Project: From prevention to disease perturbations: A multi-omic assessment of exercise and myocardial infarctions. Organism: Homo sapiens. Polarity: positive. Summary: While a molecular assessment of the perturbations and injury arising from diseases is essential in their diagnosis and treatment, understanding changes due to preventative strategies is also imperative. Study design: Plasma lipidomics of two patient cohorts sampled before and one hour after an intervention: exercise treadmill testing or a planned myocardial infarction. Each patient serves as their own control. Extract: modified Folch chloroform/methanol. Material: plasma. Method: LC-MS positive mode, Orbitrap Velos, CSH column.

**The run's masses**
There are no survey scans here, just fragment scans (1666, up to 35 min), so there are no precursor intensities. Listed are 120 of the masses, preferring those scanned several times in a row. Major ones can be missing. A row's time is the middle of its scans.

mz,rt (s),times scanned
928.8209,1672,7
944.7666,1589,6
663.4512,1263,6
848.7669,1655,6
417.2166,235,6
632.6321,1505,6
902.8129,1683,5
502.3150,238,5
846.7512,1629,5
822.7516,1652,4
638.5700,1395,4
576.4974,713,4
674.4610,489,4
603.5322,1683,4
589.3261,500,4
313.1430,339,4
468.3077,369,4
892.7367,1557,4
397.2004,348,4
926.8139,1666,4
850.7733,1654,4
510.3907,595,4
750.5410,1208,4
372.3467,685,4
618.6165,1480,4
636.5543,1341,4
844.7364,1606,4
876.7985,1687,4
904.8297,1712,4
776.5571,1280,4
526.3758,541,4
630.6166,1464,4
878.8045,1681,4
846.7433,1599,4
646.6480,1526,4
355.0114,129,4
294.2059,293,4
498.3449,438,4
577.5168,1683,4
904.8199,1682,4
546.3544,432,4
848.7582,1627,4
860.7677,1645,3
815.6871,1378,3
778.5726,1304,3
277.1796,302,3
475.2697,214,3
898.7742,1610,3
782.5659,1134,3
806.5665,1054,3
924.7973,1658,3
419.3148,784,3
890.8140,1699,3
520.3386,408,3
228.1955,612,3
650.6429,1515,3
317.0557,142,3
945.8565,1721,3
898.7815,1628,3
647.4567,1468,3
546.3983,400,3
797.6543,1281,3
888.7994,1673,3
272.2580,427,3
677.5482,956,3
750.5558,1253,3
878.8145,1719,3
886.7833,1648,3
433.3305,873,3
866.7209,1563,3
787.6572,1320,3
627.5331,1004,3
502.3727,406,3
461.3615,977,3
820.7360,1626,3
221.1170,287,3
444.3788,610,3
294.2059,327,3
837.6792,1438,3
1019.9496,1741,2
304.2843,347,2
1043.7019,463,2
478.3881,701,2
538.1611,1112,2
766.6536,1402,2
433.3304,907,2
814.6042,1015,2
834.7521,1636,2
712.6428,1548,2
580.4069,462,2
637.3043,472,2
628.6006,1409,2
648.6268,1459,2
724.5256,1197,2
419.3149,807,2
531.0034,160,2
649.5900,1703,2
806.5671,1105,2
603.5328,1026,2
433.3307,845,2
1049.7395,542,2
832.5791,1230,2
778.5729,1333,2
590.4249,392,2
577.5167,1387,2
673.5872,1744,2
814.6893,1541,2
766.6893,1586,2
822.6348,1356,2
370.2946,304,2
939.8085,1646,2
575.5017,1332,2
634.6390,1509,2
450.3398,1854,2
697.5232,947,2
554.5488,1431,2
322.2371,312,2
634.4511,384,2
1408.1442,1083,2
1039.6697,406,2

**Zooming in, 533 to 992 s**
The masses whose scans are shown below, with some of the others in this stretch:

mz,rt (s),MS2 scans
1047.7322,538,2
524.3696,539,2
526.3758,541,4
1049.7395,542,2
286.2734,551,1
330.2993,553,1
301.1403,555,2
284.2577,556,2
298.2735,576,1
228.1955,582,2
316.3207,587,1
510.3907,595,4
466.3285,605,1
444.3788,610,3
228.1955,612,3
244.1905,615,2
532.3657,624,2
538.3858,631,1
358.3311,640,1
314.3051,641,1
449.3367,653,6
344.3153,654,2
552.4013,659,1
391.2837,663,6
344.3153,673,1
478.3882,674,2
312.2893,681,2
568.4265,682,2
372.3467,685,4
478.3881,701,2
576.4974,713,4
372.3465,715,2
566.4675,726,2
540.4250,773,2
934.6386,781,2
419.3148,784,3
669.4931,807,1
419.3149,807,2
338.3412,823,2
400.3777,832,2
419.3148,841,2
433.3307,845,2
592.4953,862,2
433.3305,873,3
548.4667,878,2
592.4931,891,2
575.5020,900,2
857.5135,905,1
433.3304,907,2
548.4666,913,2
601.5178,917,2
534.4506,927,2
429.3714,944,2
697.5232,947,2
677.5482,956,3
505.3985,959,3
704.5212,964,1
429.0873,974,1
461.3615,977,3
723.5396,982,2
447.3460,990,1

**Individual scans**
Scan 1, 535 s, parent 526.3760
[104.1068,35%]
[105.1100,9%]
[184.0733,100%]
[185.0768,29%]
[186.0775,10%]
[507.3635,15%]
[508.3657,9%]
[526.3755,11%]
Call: Composition C26H55NO7P+; not identified further. What was isolated is the M+2 isotope of that ion. Confidence 0.96.

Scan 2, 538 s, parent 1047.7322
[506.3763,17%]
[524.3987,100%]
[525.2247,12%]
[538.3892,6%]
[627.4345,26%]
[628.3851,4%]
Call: Composition C52H109N2O14P2+; not identified further. A better scan would help confirm this. Some main peaks are unassigned, so the spectrum may be mixed.

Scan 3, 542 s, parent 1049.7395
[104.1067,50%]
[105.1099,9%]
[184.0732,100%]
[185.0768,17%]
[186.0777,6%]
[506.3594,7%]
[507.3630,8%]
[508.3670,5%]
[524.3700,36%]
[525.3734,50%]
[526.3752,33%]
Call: Best ion formula, uncertain: C52H109N2O14P2+. What was isolated is the M+2 isotope of that ion. Confidence 0.64.

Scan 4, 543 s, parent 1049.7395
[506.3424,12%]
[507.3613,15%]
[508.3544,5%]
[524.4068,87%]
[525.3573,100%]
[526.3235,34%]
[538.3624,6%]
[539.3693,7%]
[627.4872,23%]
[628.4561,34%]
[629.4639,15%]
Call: Best ion formula, uncertain: C52H109N2O14P2+. What was isolated is the M+2 isotope of that ion.

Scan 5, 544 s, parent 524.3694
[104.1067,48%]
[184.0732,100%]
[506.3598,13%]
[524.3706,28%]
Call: Level 3: LPC 18:0 | C26H54NO7P | [M+H]+.

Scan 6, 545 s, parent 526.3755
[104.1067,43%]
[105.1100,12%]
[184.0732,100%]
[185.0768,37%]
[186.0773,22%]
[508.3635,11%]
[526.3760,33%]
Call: Composition C26H55NO7P+; not identified further. Confidence 0.92. Class: Glycerophospholipids. What was isolated is the M+2 isotope of that ion.

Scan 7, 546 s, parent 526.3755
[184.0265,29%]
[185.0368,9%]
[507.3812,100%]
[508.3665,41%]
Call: Best ion formula, uncertain: C26H55NO7P+. What was isolated is the M+2 isotope of that ion.

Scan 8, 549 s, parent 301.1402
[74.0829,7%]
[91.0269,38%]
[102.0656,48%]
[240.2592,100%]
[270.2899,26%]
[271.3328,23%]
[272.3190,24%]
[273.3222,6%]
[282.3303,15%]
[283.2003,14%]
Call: Best ion formula, uncertain: C16H22NaO4+. A better scan would help confirm this. Some main peaks are unassigned, so the spectrum may be mixed.

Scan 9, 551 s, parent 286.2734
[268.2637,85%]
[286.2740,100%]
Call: Tentatively the lipid SPB 17:1;O2 (C17H35NO2, [M+H]+). Confidence 0.58.

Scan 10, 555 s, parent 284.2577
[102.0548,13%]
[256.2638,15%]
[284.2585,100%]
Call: Composition C17H34NO2+; not identified further. Confidence 0.99.

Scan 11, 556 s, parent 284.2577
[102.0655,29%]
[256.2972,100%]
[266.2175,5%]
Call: Best ion formula, uncertain: C17H34NO2+. Some main peaks are unassigned, so the spectrum may be mixed.

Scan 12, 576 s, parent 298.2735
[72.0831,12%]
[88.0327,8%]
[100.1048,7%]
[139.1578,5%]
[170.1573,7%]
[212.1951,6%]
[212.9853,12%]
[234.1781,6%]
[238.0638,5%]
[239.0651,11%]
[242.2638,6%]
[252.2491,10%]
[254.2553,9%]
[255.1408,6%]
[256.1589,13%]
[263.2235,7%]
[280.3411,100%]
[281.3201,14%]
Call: Best ion formula, uncertain: C18H36NO2+.

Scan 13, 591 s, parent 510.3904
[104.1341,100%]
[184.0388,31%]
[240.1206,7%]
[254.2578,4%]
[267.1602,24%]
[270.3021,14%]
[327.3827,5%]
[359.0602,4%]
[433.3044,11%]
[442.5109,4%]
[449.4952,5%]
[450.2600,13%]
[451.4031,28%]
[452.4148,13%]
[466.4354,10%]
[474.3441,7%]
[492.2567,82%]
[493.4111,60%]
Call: Best ion formula, uncertain: C26H57NO6P+.

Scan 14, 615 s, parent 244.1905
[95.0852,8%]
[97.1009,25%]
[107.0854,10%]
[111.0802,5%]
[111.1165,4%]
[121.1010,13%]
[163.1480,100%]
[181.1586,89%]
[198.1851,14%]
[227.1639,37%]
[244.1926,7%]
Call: Composition C13H26NO3+; not identified further. Confidence 1.00.

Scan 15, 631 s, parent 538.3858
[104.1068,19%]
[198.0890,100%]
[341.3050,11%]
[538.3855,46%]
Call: Likely formula C27H56NO7P ([M+H]+, ion C27H57NO7P+). Confidence 0.87.
Candidates, with the chance of each: CCCCCCCCCCCCCCCCOCC(COP(=O)([O-])OCCC[N+](C)(C)C)OC(C)=O as [M+H]+ (0.07); CCCCCCCCCCCCCCCCOCC(COP(=O)(OC)OCC[N+](C)(C)C)OC(C)=O as [M]+ (0.04); CCCCCCCCCCCCCCCCCC(=O)OCC(O)COP(=O)([O-])OCCC[N+](C)(C)C as [M+H]+ (0.04); not listed (0.85)

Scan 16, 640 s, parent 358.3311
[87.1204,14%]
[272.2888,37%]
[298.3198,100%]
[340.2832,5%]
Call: Best ion formula, uncertain: C21H44NO3+. A better scan would help confirm this.

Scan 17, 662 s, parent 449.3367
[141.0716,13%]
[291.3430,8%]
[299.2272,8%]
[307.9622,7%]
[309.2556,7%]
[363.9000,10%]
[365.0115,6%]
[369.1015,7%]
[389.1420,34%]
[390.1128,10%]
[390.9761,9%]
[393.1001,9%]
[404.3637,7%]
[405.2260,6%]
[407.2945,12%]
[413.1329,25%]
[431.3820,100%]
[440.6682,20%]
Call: Best ion formula, uncertain: C26H45N2O4+. A better scan would help confirm this. Some main peaks are unassigned, so the spectrum may be mixed.

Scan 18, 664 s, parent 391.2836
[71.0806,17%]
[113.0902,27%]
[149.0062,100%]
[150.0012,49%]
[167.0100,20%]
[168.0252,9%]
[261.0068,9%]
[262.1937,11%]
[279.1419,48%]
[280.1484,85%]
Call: Composition C24H39O4+; not identified further. A better scan would help confirm this. Some main peaks are unassigned, so the spectrum may be mixed.

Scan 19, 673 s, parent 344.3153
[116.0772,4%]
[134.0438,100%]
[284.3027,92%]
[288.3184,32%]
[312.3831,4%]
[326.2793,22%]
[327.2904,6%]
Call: Best ion formula, uncertain: C20H42NO3+.

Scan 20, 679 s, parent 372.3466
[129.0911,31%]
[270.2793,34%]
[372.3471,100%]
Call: Composition C22H46NO3+; not identified further. A better scan would help confirm this. Confidence 0.91.

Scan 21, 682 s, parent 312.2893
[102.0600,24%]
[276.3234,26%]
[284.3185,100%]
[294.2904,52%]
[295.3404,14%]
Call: Best ion formula, uncertain: C19H38NO2+. A better scan would help confirm this. Some main peaks are unassigned, so the spectrum may be mixed.

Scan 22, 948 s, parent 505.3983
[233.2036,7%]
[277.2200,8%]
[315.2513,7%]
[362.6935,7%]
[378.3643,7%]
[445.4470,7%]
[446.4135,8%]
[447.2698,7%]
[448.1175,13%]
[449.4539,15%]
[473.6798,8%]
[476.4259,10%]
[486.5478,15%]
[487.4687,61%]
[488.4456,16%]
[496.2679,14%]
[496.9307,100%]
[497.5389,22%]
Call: Likely siloxane background ion. A better scan would help confirm this. Confidence 0.93.

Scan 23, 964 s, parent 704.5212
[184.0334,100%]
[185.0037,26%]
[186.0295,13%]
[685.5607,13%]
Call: Best ion formula, uncertain: C38H75NO8P+. A better scan would help confirm this.

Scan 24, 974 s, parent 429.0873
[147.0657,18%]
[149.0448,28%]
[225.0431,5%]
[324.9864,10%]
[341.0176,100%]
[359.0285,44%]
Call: Likely siloxane background ion. Confidence 0.95.

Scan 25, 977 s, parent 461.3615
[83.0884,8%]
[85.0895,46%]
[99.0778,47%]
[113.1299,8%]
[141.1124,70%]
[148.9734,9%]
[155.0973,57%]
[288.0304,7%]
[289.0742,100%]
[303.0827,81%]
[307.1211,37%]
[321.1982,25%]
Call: Composition C29H49O4+; not identified further. A better scan would help confirm this. Some main peaks are unassigned, so the spectrum may be mixed.

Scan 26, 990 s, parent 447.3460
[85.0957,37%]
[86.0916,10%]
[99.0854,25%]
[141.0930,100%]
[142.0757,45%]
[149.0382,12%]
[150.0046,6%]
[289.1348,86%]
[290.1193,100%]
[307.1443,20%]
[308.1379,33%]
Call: Best ion formula, uncertain: C28H47O4+. A better scan would help confirm this. Some main peaks are unassigned, so the spectrum may be mixed.

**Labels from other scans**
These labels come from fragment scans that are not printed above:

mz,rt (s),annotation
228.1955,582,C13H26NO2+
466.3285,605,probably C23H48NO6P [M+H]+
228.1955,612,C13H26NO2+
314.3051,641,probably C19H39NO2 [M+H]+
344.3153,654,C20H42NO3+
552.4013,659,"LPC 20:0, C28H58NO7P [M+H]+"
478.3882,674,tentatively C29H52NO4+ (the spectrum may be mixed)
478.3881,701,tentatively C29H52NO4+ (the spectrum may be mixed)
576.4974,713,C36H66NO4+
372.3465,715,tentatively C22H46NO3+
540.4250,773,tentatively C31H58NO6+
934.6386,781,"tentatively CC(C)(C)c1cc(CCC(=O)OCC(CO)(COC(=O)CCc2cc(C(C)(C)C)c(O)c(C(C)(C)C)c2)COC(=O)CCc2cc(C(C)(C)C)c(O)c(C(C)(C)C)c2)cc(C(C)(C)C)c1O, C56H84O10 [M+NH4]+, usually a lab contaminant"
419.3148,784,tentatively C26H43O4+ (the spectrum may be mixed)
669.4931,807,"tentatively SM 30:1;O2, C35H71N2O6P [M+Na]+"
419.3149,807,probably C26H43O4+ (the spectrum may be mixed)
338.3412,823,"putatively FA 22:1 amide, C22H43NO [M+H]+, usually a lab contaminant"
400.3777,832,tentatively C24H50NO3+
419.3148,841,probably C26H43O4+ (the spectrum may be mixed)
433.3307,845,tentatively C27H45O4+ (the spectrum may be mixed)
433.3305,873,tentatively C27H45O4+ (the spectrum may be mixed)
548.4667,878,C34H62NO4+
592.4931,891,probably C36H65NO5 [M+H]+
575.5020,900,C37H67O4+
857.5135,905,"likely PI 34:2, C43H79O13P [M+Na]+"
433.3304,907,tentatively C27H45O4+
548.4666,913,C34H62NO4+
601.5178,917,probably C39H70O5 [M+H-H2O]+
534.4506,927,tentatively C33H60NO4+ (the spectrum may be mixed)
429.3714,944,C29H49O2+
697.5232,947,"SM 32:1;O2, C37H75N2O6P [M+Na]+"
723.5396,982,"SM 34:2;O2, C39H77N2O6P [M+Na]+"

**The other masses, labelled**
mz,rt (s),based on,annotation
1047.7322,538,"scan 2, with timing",probably [2M+H]+ of the molecule that gives 524.3696 (LPC 18:0)
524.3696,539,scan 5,"LPC 18:0, C26H54NO7P [M+H]+"
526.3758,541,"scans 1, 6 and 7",perhaps an isotope peak of C26H55NO7P+
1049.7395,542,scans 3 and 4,perhaps an isotope peak of C52H109N2O14P2+
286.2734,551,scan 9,"tentatively SPB 17:1;O2, C17H35NO2 [M+H]+"
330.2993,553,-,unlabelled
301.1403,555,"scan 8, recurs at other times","tentatively C16H22NaO4+ (the spectrum may be mixed) (perhaps background, or a peak's tail)"
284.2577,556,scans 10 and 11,C17H34NO2+
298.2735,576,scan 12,tentatively C18H36NO2+
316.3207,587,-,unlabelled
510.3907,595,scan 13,tentatively C26H57NO6P+
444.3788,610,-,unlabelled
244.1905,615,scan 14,C13H26NO3+
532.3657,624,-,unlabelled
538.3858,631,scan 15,probably C27H56NO7P [M+H]+
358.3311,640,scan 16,tentatively C21H44NO3+
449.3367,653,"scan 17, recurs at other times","tentatively C26H45N2O4+ (the spectrum may be mixed) (perhaps background, or a peak's tail)"
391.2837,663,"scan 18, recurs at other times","probably C24H39O4+ (the spectrum may be mixed) (perhaps background, or a peak's tail)"
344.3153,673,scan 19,tentatively C20H42NO3+
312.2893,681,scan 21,tentatively C19H38NO2+ (the spectrum may be mixed)
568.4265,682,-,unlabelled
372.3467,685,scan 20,probably C22H46NO3+
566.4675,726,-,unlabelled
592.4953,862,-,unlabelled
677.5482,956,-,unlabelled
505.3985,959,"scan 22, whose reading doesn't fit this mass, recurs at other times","unlabelled (perhaps background, or a peak's tail)"
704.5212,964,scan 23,tentatively C38H75NO8P+
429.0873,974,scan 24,probably a siloxane background ion
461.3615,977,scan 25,probably C29H49O4+ (the spectrum may be mixed)
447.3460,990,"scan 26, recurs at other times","tentatively C28H47O4+ (the spectrum may be mixed) (perhaps background, or a peak's tail)"

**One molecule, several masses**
- At 539 s, 2 masses probably come from one molecule, LPC 18:0 (C26H54NO7P): 524.3696 [M+H]+ and 1047.7322 [2M+H]+.